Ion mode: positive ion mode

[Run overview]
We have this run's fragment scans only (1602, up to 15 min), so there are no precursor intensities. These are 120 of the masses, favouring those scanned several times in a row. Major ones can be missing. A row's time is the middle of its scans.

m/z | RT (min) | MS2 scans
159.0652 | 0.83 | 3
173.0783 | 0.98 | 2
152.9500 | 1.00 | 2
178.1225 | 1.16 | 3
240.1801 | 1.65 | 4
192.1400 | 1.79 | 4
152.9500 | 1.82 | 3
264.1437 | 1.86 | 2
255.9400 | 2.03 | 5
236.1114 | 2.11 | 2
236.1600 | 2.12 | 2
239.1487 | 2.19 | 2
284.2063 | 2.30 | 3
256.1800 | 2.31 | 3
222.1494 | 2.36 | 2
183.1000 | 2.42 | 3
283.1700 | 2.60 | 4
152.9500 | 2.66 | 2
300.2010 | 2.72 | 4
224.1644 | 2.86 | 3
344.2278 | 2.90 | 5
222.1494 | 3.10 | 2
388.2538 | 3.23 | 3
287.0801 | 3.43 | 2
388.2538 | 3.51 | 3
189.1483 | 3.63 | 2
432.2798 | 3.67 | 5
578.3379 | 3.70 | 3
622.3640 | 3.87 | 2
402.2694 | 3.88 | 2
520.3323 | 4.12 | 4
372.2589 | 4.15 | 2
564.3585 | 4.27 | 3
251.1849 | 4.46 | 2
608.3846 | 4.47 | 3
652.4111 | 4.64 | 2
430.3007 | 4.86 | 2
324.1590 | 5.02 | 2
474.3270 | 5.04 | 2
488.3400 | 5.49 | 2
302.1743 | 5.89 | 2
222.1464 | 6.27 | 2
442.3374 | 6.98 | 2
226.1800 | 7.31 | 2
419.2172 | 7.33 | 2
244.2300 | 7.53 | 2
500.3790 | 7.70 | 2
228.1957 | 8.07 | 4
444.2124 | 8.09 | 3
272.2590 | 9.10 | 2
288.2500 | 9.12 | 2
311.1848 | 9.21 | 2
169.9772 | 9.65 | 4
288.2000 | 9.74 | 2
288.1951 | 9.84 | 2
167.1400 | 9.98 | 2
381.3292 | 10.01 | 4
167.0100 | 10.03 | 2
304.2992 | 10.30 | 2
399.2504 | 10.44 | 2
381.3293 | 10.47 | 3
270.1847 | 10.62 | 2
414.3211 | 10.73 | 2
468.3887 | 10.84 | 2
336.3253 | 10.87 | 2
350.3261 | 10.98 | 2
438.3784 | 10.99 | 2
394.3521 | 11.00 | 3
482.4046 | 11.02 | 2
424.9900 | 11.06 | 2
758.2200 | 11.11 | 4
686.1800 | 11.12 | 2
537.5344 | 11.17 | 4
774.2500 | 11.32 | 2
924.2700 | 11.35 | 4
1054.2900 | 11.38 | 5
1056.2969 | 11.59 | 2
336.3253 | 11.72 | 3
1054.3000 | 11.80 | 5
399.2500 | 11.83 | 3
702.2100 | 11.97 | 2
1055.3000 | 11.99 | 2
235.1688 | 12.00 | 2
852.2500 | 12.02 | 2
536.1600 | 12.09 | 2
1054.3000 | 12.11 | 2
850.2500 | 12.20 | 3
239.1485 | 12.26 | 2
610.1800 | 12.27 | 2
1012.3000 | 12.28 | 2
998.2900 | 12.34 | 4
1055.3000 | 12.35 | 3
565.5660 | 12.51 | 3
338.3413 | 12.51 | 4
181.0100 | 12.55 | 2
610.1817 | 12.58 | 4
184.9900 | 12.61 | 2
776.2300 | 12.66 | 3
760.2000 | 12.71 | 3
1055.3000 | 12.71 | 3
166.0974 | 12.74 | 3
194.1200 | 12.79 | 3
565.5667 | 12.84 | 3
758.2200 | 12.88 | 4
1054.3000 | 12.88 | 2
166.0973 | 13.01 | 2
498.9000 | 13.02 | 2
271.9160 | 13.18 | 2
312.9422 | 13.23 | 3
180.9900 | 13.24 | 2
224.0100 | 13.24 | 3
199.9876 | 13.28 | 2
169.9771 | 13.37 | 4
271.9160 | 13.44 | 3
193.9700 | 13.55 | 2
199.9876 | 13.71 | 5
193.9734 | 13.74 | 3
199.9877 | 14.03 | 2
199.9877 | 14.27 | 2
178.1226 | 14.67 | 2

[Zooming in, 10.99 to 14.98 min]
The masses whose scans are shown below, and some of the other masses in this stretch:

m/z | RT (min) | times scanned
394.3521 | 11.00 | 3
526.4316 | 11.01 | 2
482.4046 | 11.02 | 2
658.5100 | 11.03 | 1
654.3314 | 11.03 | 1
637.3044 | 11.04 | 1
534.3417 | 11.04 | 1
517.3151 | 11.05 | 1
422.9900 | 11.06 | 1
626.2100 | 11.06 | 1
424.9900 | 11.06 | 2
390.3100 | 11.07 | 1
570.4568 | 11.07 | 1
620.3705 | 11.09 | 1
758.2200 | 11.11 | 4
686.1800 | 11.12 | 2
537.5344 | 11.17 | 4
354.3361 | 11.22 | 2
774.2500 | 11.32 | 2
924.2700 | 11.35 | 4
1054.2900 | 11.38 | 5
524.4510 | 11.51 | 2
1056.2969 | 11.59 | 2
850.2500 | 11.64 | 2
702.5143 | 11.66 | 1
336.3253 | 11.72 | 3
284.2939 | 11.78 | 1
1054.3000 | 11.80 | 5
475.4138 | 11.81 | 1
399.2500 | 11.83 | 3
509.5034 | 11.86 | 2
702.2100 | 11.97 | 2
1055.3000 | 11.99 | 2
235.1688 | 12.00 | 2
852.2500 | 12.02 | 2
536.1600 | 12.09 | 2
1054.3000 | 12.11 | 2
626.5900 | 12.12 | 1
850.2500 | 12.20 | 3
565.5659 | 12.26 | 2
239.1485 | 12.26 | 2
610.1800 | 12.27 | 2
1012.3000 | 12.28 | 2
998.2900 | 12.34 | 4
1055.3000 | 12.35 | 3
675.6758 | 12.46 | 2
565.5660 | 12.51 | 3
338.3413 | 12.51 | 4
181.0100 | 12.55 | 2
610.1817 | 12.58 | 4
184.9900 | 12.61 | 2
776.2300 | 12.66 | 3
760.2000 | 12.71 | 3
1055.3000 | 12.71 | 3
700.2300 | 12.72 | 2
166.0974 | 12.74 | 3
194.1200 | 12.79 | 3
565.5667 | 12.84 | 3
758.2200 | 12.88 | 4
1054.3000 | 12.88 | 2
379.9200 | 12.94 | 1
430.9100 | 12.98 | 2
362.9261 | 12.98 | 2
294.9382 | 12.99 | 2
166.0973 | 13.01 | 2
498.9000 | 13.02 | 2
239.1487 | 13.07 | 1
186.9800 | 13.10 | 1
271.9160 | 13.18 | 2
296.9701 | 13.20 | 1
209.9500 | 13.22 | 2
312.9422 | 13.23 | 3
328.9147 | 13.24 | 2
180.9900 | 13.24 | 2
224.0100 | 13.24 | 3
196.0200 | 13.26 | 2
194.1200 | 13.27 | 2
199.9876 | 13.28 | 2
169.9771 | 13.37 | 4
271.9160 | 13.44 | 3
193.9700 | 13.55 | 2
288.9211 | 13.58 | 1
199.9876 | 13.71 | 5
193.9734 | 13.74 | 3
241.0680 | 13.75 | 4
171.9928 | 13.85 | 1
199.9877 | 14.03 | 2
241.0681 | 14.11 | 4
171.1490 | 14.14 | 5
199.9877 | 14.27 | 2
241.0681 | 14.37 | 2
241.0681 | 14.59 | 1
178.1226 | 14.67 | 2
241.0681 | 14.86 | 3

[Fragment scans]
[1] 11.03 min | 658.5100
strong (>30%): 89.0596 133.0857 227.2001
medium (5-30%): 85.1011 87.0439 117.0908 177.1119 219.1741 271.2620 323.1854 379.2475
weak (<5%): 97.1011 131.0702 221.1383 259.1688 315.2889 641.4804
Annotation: [M+NH4]+ of C33H68O11; a weak lead is C13-Alcohol-10-ethoxylate, CCCCCCCCCCCCCOCCOCCOCCOCCOCCOCCOCCOCCOCCOCCO or something close to it. Estimated probability 0.52.
Peaks: 641.4804 = C33H69O11+ loss of NH3; 323.1854 = C18H27O5+; 271.2620 = C17H35O2+; 227.2001 = C14H27O2+; 221.1383 = C10H21O5+; 219.1741 = C15H23O+; 177.1119 = C8H17O4+; 133.0857 = C6H13O3+; 131.0702 = C6H11O3+; 117.0908 = C6H13O2+; 97.1011 = C7H13+; 89.0596 = C4H9O2+; 87.0439 = C4H7O2+; 85.1011 = C6H13+
Possible structures for C33H68O11 [M+NH4]+ (probability): C13-Alcohol-10-ethoxylate, CCCCCCCCCCCCCOCCOCCOCCOCCOCCOCCOCCOCCOCCOCCO 41%; CC(C)CCCCCCCCCCOCCOCCOCCOCCOCCOCCOCCOCCOCCOCCO 5%; other 54%

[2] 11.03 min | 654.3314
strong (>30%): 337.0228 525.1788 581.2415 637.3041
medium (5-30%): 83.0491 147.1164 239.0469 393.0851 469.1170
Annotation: Tentatively CC(C)(C)c1ccc(OP2(=O)OCC3(CO2)COP(=O)(Oc2ccc(C(C)(C)C)cc2C(C)(C)C)OC3)c(C(C)(C)C)c1 (C33H50O8P2, [M+NH4]+). Estimated probability 0.66. Likely class: Organic phosphoric acids and derivatives.
Peaks: 637.3041 = C33H51O8P2+ loss of NH3; 581.2415 = C29H43O8P2+ loss of C4H11N; 525.1788 = C25H35O8P2+ loss of C8H19N; 469.1170 = C21H27O8P2+ loss of C12H27N; 393.0851 = C15H23O8P2+; 337.0228 = C11H15O8P2+; 239.0469 = C11H12O4P+; 147.1164 = C11H15+; 83.0491 = C5H7O+
Possible structures for C33H50O8P2 [M+NH4]+ (probability): CC(C)(C)c1ccc(OP2(=O)OCC3(CO2)COP(=O)(Oc2ccc(C(C)(C)C)cc2C(C)(C)C)OC3)c(C(C)(C)C)c1 66%; other 34%

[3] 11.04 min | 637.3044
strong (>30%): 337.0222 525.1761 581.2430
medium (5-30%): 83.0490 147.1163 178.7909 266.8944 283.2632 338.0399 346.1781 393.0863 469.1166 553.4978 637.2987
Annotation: Elutes with scan 2, and the two masses fit one molecule, C33H50O8P2, as [M+NH4]+ there and [M+H]+ here. Tentatively CC(C)(C)c1ccc(OP2(=O)OCC3(CO2)COP(=O)(Oc2ccc(C(C)(C)C)cc2C(C)(C)C)OC3)c(C(C)(C)C)c1 (C33H50O8P2, [M+H]+). Estimated probability 0.64.
Peaks: 637.2987 = C33H51O8P2+ (precursor); 581.2430 = C29H43O8P2+ loss of C4H8; 469.1166 = C21H27O8P2+ loss of C12H24; 393.0863 = C15H23O8P2+; 337.0222 = C11H15O8P2+; 283.2632 = C18H35O2+; 147.1163 = C11H15+; 83.0490 = C5H7O+
Possible structures for C33H50O8P2 [M+H]+ (probability): CC(C)(C)c1ccc(OP2(=O)OCC3(CO2)COP(=O)(Oc2ccc(C(C)(C)C)cc2C(C)(C)C)OC3)c(C(C)(C)C)c1 64%; other 36%

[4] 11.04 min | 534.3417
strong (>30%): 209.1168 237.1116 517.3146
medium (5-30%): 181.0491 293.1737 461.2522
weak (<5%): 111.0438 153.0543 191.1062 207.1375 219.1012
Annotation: Ion C30H48NO7+, likely [M+NH4]+ of C30H44O7; structure open. Estimated probability 0.93.
Peaks: 517.3146 = C30H45O7+ loss of NH3; 461.2522 = C26H37O7+ loss of C4H11N; 293.1737 = C17H25O4+; 237.1116 = C13H17O4+; 209.1168 = C12H17O3+; 191.1062 = C12H15O2+; 181.0491 = C9H9O4+; 153.0543 = C8H9O3+

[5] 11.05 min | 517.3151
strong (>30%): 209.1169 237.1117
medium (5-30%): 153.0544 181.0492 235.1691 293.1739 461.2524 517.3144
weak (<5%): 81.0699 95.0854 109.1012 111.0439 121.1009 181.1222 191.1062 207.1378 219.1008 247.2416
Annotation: Comes out with scan 4, and together they fit one molecule, C30H44O7, as [M+NH4]+ there and [M+H]+ here. The ion is then C30H45O7+.
Peaks: 517.3144 = C30H45O7+ (precursor); 461.2524 = C26H37O7+ loss of C4H8; 293.1739 = C17H25O4+; 237.1117 = C13H17O4+; 235.1691 = C15H23O2+; 209.1169 = C12H17O3+; 191.1062 = C12H15O2+; 181.0492 = C9H9O4+; 153.0544 = C8H9O3+; 95.0854 = C7H11+

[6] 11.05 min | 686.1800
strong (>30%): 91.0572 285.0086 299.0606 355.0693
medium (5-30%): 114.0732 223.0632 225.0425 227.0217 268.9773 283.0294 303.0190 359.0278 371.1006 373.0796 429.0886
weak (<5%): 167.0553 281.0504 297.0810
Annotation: Reads as siloxane background ion. Estimated probability 0.95.

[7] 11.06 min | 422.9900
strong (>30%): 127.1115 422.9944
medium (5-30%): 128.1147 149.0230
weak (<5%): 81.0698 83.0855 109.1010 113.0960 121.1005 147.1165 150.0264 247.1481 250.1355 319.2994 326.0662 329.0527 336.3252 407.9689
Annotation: Fragments with one fitting formula: 127.1115 C8H15O+, 121.1005 C9H13+, 109.1010 C8H13+.

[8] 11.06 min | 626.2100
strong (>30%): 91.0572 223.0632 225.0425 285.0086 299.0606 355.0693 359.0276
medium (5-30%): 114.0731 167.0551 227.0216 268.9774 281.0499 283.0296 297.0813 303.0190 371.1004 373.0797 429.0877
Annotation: Reads as siloxane background ion. Estimated probability 0.95.

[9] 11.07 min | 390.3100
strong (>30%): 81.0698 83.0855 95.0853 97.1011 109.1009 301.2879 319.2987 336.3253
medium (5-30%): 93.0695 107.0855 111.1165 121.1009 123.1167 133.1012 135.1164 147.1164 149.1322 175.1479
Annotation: Fragments with one fitting formula: 149.1322 C11H17+, 147.1164 C11H15+, 135.1164 C10H15+, 133.1012 C10H13+, 123.1167 C9H15+, 121.1009 C9H13+, 111.1165 C8H15+, 109.1009 C8H13+, 107.0855 C8H11+, 97.1011 C7H13+, 95.0853 C7H11+, 93.0695 C7H9+, 83.0855 C6H11+, 81.0698 C6H9+.

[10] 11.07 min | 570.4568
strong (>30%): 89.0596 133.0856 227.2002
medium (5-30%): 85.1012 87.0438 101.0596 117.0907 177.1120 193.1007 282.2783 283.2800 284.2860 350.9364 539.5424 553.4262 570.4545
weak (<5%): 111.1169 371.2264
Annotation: Ion C29H64NO9+, likely [M+NH4]+ of C29H60O9; structure open. Estimated probability 0.89.
Peaks: 570.4545 = C29H64NO9+ (precursor); 282.2783 = C18H36NO+; 227.2002 = C14H27O2+; 193.1007 = C15H13+; 177.1120 = C8H17O4+; 133.0856 = C6H13O3+; 117.0907 = C6H13O2+; 101.0596 = C5H9O2+; 89.0596 = C4H9O2+; 87.0438 = C4H7O2+; 85.1012 = C6H13+

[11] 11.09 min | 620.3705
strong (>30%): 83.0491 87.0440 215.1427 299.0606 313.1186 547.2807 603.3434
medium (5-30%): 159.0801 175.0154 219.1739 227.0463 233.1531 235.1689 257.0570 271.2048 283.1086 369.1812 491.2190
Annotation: Mass differences fit NH3 to 603.3434. Fragments with one fitting formula: 87.0440 C4H7O2+, 83.0491 C5H7O+.

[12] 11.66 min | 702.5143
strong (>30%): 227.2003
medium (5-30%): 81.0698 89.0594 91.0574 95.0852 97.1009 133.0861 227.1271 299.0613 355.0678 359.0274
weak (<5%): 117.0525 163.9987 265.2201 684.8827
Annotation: Fragments with one fitting formula: 133.0861 C6H13O3+, 97.1009 C7H13+, 95.0852 C7H11+, 89.0594 C4H9O2+, 81.0698 C6H9+.

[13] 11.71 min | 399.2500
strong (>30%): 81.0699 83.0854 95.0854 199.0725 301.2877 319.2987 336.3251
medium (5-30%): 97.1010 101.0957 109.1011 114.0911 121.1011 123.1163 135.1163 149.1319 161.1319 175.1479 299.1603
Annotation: The ion is C18H40O7P+. This scan alone may not settle the call. Estimated probability 0.96.
Peaks: 299.1603 = C12H28O6P+ loss of C6H12O; 199.0725 = C6H16O5P+; 175.1479 = C13H19+; 161.1319 = C12H17+; 149.1319 = C11H17+; 135.1163 = C10H15+; 123.1163 = C9H15+; 121.1011 = C9H13+; 109.1011 = C8H13+; 101.0957 = C6H13O+; 97.1010 = C7H13+; 95.0854 = C7H11+; 83.0854 = C6H11+; 81.0699 = C6H9+

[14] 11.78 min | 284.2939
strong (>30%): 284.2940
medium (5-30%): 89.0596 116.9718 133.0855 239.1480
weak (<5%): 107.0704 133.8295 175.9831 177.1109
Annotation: Unknown.

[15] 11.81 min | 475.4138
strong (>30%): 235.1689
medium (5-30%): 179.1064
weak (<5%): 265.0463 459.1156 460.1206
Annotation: Best ion formula, uncertain: C31H55O3+. Estimated probability 0.79.
Peaks: 235.1689 = C15H23O2+; 179.1064 = C11H15O2+
Possible structures for C31H54O3 [M+H]+ (probability): CCCC1=C(C(C)(C)CC(O)CCCC(C)CCCCCCCC(C)C)C(=O)C(C)=C(C)C1=O 10%; other 90%

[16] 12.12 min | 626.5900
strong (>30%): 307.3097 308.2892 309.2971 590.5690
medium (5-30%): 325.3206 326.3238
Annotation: The ion is C38H77N2O4+. What was isolated is the M+1 isotope of that ion.

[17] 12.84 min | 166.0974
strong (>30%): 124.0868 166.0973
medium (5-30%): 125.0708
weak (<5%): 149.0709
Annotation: Ion C8H12N3O+, likely [M+H]+ of C8H11N3O; structure open. Estimated probability 0.99. Likely class: Organonitrogen compounds.
Peaks: 166.0973 = C8H12N3O+ (precursor); 149.0709 = C8H9N2O+ loss of NH3; 125.0708 = C6H9N2O+ loss of C2H3N; 124.0868 = C6H10N3+ loss of C2H2O
Possible structures for C8H11N3O [M+H]+ (probability): N-(4,6-dimethylpyrimidin-2-yl)acetamide, CC(=O)Nc1nc(C)cc(C)n1 5%; N-(2,5-dimethylpyrimidin-4-yl)acetamide, CC(=O)Nc1nc(C)ncc1C (in silico) 5%; other 90%

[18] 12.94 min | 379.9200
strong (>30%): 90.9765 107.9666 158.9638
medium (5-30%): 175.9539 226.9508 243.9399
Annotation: Reads as inorganic or metal-containing ion. Estimated probability 0.80.

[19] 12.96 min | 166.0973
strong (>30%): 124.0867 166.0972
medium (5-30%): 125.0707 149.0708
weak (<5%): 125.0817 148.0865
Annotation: Ion C8H12N3O+, likely [M+H]+ of C8H11N3O; structure open. Estimated probability 0.99.
Peaks: 166.0972 = C8H12N3O+ (precursor); 149.0708 = C8H9N2O+ loss of NH3; 125.0707 = C6H9N2O+ loss of C2H3N; 124.0867 = C6H10N3+ loss of C2H2O
Possible structures for C8H11N3O [M+H]+ (probability): N-(4,6-dimethylpyrimidin-2-yl)acetamide, CC(=O)Nc1nc(C)cc(C)n1 5%; N-(2,5-dimethylpyrimidin-4-yl)acetamide, CC(=O)Nc1nc(C)ncc1C (in silico) 5%; other 90%

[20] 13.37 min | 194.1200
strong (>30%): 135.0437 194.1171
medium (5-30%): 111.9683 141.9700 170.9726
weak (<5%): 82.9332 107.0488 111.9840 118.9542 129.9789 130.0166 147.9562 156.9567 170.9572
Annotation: The ion is C11H16NO2+. Estimated probability 0.91.
Peaks: 194.1171 = C11H16NO2+ (precursor); 135.0437 = C8H7O2+ loss of C3H9N; 107.0488 = C7H7O+ loss of C4H9NO

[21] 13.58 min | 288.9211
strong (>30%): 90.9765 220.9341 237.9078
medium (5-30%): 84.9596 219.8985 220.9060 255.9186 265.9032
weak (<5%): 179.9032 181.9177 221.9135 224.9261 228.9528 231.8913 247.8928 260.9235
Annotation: Reads as inorganic or metal-containing ion. Estimated probability 0.80.

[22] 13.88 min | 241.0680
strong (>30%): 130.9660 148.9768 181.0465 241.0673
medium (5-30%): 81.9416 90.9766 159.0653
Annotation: triacetin, CC(=O)OCC(COC(C)=O)OC(C)=O or a close isomer (C9H14O6, [M+Na]+). Estimated probability 0.94.
Peaks: 241.0673 = C9H14NaO6+ (precursor); 181.0465 = C7H10NaO4+ loss of C2H4O2; 159.0653 = C7H11O4+ loss of C2H3NaO2
Possible structures for C9H14O6 [M+Na]+ (probability): triacetin, CC(=O)OCC(COC(C)=O)OC(C)=O 44%; other 56%

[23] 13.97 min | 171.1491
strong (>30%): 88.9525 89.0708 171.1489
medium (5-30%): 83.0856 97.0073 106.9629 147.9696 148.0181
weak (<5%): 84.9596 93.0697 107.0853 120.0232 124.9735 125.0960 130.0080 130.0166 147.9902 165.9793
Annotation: Ion C9H19N2O+, likely [M+H]+ of C9H18N2O; structure open. Estimated probability 0.92.
Peaks: 171.1489 = C9H19N2O+ (precursor); 107.0853 = C8H11+; 89.0708 = C3H9N2O+ loss of C6H10; 83.0856 = C6H11+ loss of C3H8N2O

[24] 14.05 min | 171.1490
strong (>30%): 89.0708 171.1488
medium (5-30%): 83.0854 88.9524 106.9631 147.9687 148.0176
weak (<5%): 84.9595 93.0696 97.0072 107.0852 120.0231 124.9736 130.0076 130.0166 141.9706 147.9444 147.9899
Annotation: Ion C9H19N2O+, likely [M+H]+ of C9H18N2O; structure open. Estimated probability 0.93.
Peaks: 171.1488 = C9H19N2O+ (precursor); 107.0852 = C8H11+; 93.0696 = C7H9+; 89.0708 = C3H9N2O+ loss of C6H10; 83.0854 = C6H11+ loss of C3H8N2O

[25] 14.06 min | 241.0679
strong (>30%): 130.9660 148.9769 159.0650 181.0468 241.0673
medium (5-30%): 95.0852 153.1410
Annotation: triacetin, CC(=O)OCC(COC(C)=O)OC(C)=O or a close isomer (C9H14O6, [M+Na]+). Estimated probability 0.95.
Peaks: 241.0673 = C9H14NaO6+ (precursor); 181.0468 = C7H10NaO4+ loss of C2H4O2; 159.0650 = C7H11O4+ loss of C2H3NaO2; 95.0852 = C7H11+ loss of C2H3NaO6
Possible structures for C9H14O6 [M+Na]+ (probability): triacetin, CC(=O)OCC(COC(C)=O)OC(C)=O 44%; other 56%

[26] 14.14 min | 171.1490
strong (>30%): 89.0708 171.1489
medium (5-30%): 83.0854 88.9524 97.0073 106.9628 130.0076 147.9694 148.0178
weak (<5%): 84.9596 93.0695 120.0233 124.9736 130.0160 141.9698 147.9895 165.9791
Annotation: Ion C9H19N2O+, likely [M+H]+ of C9H18N2O; structure open. Estimated probability 0.92.
Peaks: 171.1489 = C9H19N2O+ (precursor); 89.0708 = C3H9N2O+ loss of C6H10; 83.0854 = C6H11+ loss of C3H8N2O

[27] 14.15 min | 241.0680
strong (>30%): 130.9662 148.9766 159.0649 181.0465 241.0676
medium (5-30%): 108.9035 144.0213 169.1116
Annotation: triacetin, CC(=O)OCC(COC(C)=O)OC(C)=O or a close isomer (C9H14O6, [M+Na]+). Estimated probability 0.94.
Peaks: 241.0676 = C9H14NaO6+ (precursor); 181.0465 = C7H10NaO4+ loss of C2H4O2; 159.0649 = C7H11O4+ loss of C2H3NaO2
Possible structures for C9H14O6 [M+Na]+ (probability): triacetin, CC(=O)OCC(COC(C)=O)OC(C)=O 44%; other 56%

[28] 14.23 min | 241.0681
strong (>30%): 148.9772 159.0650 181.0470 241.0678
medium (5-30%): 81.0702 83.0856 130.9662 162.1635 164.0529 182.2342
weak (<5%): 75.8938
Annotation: triacetin, CC(=O)OCC(COC(C)=O)OC(C)=O or a close isomer (C9H14O6, [M+Na]+). Estimated probability 0.94.
Peaks: 241.0678 = C9H14NaO6+ (precursor); 181.0470 = C7H10NaO4+ loss of C2H4O2; 159.0650 = C7H11O4+ loss of C2H3NaO2; 83.0856 = C6H11+ loss of C3H3NaO6; 81.0702 = C6H9+ loss of C3H5NaO6
Possible structures for C9H14O6 [M+Na]+ (probability): triacetin, CC(=O)OCC(COC(C)=O)OC(C)=O 44%; other 56%

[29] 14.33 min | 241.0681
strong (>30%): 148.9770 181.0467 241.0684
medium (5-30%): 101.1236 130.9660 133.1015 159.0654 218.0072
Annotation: triacetin, CC(=O)OCC(COC(C)=O)OC(C)=O or a close isomer (C9H14O6, [M+Na]+). Estimated probability 0.95.
Peaks: 241.0684 = C9H14NaO6+ (precursor); 181.0467 = C7H10NaO4+ loss of C2H4O2; 159.0654 = C7H11O4+ loss of C2H3NaO2
Possible structures for C9H14O6 [M+Na]+ (probability): triacetin, CC(=O)OCC(COC(C)=O)OC(C)=O 44%; other 56%

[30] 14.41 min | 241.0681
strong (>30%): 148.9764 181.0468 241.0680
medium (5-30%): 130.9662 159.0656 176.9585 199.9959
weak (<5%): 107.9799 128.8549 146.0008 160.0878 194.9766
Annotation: triacetin, CC(=O)OCC(COC(C)=O)OC(C)=O or a close isomer (C9H14O6, [M+Na]+). Estimated probability 0.94. Likely class: Glycerolipids.
Peaks: 241.0680 = C9H14NaO6+ (precursor); 181.0468 = C7H10NaO4+ loss of C2H4O2; 159.0656 = C7H11O4+ loss of C2H3NaO2
Possible structures for C9H14O6 [M+Na]+ (probability): triacetin, CC(=O)OCC(COC(C)=O)OC(C)=O 44%; other 56%

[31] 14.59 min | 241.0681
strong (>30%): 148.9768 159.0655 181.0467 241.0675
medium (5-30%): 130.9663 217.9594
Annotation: triacetin, CC(=O)OCC(COC(C)=O)OC(C)=O or a close isomer (C9H14O6, [M+Na]+). Estimated probability 0.95.
Peaks: 241.0675 = C9H14NaO6+ (precursor); 181.0467 = C7H10NaO4+ loss of C2H4O2; 159.0655 = C7H11O4+ loss of C2H3NaO2
Possible structures for C9H14O6 [M+Na]+ (probability): triacetin, CC(=O)OCC(COC(C)=O)OC(C)=O 44%; other 56%

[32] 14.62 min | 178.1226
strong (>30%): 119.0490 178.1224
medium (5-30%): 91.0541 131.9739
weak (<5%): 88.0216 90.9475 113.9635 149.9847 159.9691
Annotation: The ion is C11H16NO+. Estimated probability 1.00.
Peaks: 178.1224 = C11H16NO+ (precursor); 119.0490 = C8H7O+ loss of C3H9N; 91.0541 = C7H7+ loss of C4H9NO
Possible structures for C11H16NO [M]+ (probability): [(E)-2-(4-hydroxyphenyl)ethenyl]-trimethylazanium, C[N+](C)(C)C=Cc1ccc(O)cc1 12%; trimethyl(phenacyl)azanium, C[N+](C)(C)CC(=O)c1ccccc1 10%; trimethyl-(4-methylbenzoyl)azanium, Cc1ccc(C(=O)[N+](C)(C)C)cc1 6%; (2-formylphenyl)methyl-trimethylazanium, C[N+](C)(C)Cc1ccccc1C=O 5%; other 67%

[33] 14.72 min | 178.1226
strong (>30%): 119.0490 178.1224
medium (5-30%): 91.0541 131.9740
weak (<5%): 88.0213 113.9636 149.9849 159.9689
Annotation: The ion is C11H16NO+. Estimated probability 1.00.
Peaks: 178.1224 = C11H16NO+ (precursor); 119.0490 = C8H7O+ loss of C3H9N; 91.0541 = C7H7+ loss of C4H9NO
Possible structures for C11H16NO [M]+ (probability): [(E)-2-(4-hydroxyphenyl)ethenyl]-trimethylazanium, C[N+](C)(C)C=Cc1ccc(O)cc1 12%; trimethyl(phenacyl)azanium, C[N+](C)(C)CC(=O)c1ccccc1 10%; trimethyl-(4-methylbenzoyl)azanium, Cc1ccc(C(=O)[N+](C)(C)C)cc1 6%; (2-formylphenyl)methyl-trimethylazanium, C[N+](C)(C)Cc1ccccc1C=O 5%; other 67%

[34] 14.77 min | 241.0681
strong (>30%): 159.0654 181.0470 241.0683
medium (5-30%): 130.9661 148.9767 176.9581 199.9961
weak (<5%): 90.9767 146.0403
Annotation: triacetin, CC(=O)OCC(COC(C)=O)OC(C)=O or a close isomer (C9H14O6, [M+Na]+). Estimated probability 0.95.
Peaks: 241.0683 = C9H14NaO6+ (precursor); 181.0470 = C7H10NaO4+ loss of C2H4O2; 159.0654 = C7H11O4+ loss of C2H3NaO2
Possible structures for C9H14O6 [M+Na]+ (probability): triacetin, CC(=O)OCC(COC(C)=O)OC(C)=O 44%; other 56%

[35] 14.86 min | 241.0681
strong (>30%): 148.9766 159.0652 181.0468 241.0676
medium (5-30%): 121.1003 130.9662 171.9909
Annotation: triacetin, CC(=O)OCC(COC(C)=O)OC(C)=O or a close isomer (C9H14O6, [M+Na]+). Estimated probability 0.95.
Peaks: 241.0676 = C9H14NaO6+ (precursor); 181.0468 = C7H10NaO4+ loss of C2H4O2; 159.0652 = C7H11O4+ loss of C2H3NaO2
Possible structures for C9H14O6 [M+Na]+ (probability): triacetin, CC(=O)OCC(COC(C)=O)OC(C)=O 44%; other 56%

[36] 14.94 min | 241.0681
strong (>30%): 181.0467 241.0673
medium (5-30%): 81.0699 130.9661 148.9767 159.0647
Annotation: triacetin, CC(=O)OCC(COC(C)=O)OC(C)=O or a close isomer (C9H14O6, [M+Na]+). Estimated probability 0.95.
Peaks: 241.0673 = C9H14NaO6+ (precursor); 181.0467 = C7H10NaO4+ loss of C2H4O2; 159.0647 = C7H11O4+ loss of C2H3NaO2; 81.0699 = C6H9+ loss of C3H5NaO6
Possible structures for C9H14O6 [M+Na]+ (probability): triacetin, CC(=O)OCC(COC(C)=O)OC(C)=O 44%; other 56%

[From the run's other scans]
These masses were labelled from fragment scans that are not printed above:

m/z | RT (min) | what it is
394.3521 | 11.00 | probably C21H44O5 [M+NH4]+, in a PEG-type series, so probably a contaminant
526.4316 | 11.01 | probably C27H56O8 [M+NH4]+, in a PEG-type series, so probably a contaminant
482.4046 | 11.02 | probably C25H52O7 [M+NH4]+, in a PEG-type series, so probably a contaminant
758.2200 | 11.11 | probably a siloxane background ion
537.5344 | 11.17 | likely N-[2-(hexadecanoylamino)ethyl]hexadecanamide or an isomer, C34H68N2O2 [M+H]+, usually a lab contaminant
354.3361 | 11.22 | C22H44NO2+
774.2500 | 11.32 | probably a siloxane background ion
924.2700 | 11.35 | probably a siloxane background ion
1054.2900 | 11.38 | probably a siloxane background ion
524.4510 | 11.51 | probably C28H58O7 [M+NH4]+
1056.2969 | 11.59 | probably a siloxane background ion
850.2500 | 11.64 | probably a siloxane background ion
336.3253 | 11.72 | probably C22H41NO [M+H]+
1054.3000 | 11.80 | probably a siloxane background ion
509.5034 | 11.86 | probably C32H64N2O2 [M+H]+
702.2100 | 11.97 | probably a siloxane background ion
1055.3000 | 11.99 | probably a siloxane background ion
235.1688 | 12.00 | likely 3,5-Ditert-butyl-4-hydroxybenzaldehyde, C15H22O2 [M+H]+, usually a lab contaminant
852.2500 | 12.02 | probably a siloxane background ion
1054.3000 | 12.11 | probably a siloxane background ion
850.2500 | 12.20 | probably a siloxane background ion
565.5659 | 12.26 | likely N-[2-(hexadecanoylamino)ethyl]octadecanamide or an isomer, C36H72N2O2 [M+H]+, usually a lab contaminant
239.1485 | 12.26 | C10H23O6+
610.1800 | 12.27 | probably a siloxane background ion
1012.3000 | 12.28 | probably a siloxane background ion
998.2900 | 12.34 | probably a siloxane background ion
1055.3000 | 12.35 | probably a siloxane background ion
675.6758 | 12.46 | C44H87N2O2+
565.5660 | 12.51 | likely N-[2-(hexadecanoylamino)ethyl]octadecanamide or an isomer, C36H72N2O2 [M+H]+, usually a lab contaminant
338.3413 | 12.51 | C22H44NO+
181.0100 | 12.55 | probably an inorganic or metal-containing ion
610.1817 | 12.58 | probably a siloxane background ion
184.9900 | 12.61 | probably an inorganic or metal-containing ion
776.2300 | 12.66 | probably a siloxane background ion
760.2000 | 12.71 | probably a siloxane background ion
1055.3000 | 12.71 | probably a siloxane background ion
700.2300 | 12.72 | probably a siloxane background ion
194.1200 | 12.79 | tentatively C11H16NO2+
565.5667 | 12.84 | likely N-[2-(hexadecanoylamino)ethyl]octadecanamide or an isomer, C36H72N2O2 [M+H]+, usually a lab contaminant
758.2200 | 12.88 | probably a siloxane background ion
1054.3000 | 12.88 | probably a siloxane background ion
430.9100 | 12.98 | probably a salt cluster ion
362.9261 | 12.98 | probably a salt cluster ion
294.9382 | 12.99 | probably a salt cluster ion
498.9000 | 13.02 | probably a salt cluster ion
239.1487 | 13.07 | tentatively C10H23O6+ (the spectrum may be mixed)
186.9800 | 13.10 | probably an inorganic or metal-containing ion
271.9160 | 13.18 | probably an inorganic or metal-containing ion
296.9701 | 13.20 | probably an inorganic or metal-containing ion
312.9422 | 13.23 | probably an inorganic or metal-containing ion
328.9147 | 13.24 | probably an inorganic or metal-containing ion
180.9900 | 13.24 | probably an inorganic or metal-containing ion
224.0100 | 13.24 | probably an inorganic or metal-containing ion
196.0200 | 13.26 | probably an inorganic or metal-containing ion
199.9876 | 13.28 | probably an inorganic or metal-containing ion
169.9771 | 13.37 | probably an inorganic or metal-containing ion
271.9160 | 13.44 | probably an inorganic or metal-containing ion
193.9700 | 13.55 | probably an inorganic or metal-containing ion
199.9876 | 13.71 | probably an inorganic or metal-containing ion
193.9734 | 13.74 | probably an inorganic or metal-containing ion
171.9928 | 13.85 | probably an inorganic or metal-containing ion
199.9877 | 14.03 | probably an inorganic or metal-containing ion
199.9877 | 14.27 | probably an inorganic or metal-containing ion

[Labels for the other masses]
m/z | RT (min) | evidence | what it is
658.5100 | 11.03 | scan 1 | tentatively C13-Alcohol-10-ethoxylate or an isomer, C33H68O11 [M+NH4]+, usually a lab contaminant
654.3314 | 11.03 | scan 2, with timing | probably [M+NH4]+ of the molecule that gives 637.3044 (C33H50O8P2), usually a lab contaminant
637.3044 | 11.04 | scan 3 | tentatively CC(C)(C)c1ccc(OP2(=O)OCC3(CO2)COP(=O)(Oc2ccc(C(C)(C)C)cc2C(C)(C)C)OC3)c(C(C)(C)C)c1, C33H50O8P2 [M+H]+, usually a lab contaminant
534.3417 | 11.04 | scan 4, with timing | probably [M+NH4]+ of the molecule that gives 517.3151 (C30H44O7)
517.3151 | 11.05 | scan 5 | probably C30H44O7 [M+H]+
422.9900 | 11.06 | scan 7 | unknown
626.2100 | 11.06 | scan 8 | probably a siloxane background ion
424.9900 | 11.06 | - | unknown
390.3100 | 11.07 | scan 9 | unknown
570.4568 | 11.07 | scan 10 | probably C29H60O9 [M+NH4]+, in a PEG-type series, so probably a contaminant
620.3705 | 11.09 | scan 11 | unknown
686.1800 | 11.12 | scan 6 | probably a siloxane background ion
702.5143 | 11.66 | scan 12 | unknown
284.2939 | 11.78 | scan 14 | unknown
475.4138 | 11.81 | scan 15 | tentatively C31H55O3+
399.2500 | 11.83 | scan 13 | probably C18H40O7P+
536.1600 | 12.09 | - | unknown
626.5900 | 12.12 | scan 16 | perhaps an isotope peak of C38H77N2O4+
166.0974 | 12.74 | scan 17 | probably C8H11N3O [M+H]+
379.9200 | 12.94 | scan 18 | probably an inorganic or metal-containing ion
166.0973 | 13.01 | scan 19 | probably C8H11N3O [M+H]+
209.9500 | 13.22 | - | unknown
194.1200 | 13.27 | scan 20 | C11H16NO2+
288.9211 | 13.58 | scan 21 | probably an inorganic or metal-containing ion
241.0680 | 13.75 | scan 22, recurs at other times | triacetin or an isomer, C9H14O6 [M+Na]+ (perhaps background, or a peak's tail)
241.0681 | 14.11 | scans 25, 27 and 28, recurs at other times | triacetin or an isomer, C9H14O6 [M+Na]+ (perhaps background, or a peak's tail)
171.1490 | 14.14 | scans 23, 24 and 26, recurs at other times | probably C9H18N2O [M+H]+ (perhaps background, or a peak's tail)
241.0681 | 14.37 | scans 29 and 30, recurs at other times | triacetin or an isomer, C9H14O6 [M+Na]+ (perhaps background, or a peak's tail)
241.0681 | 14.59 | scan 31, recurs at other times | triacetin or an isomer, C9H14O6 [M+Na]+ (perhaps background, or a peak's tail)
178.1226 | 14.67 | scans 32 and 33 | C11H16NO+
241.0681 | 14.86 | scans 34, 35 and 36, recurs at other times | triacetin or an isomer, C9H14O6 [M+Na]+ (perhaps background, or a peak's tail)

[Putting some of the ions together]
- At 11.04 min, 2 masses probably come from one molecule, tentatively CC(C)(C)c1ccc(OP2(=O)OCC3(CO2)COP(=O)(Oc2ccc(C(C)(C)C)cc2C(C)(C)C)OC3)c(C(C)(C)C)c1 (C33H50O8P2), usually a lab contaminant: 637.3044 [M+H]+ and 654.3314 [M+NH4]+.
- At 11.05 min, 2 masses probably come from one molecule, C30H44O7: 517.3151 [M+H]+ and 534.3417 [M+NH4]+.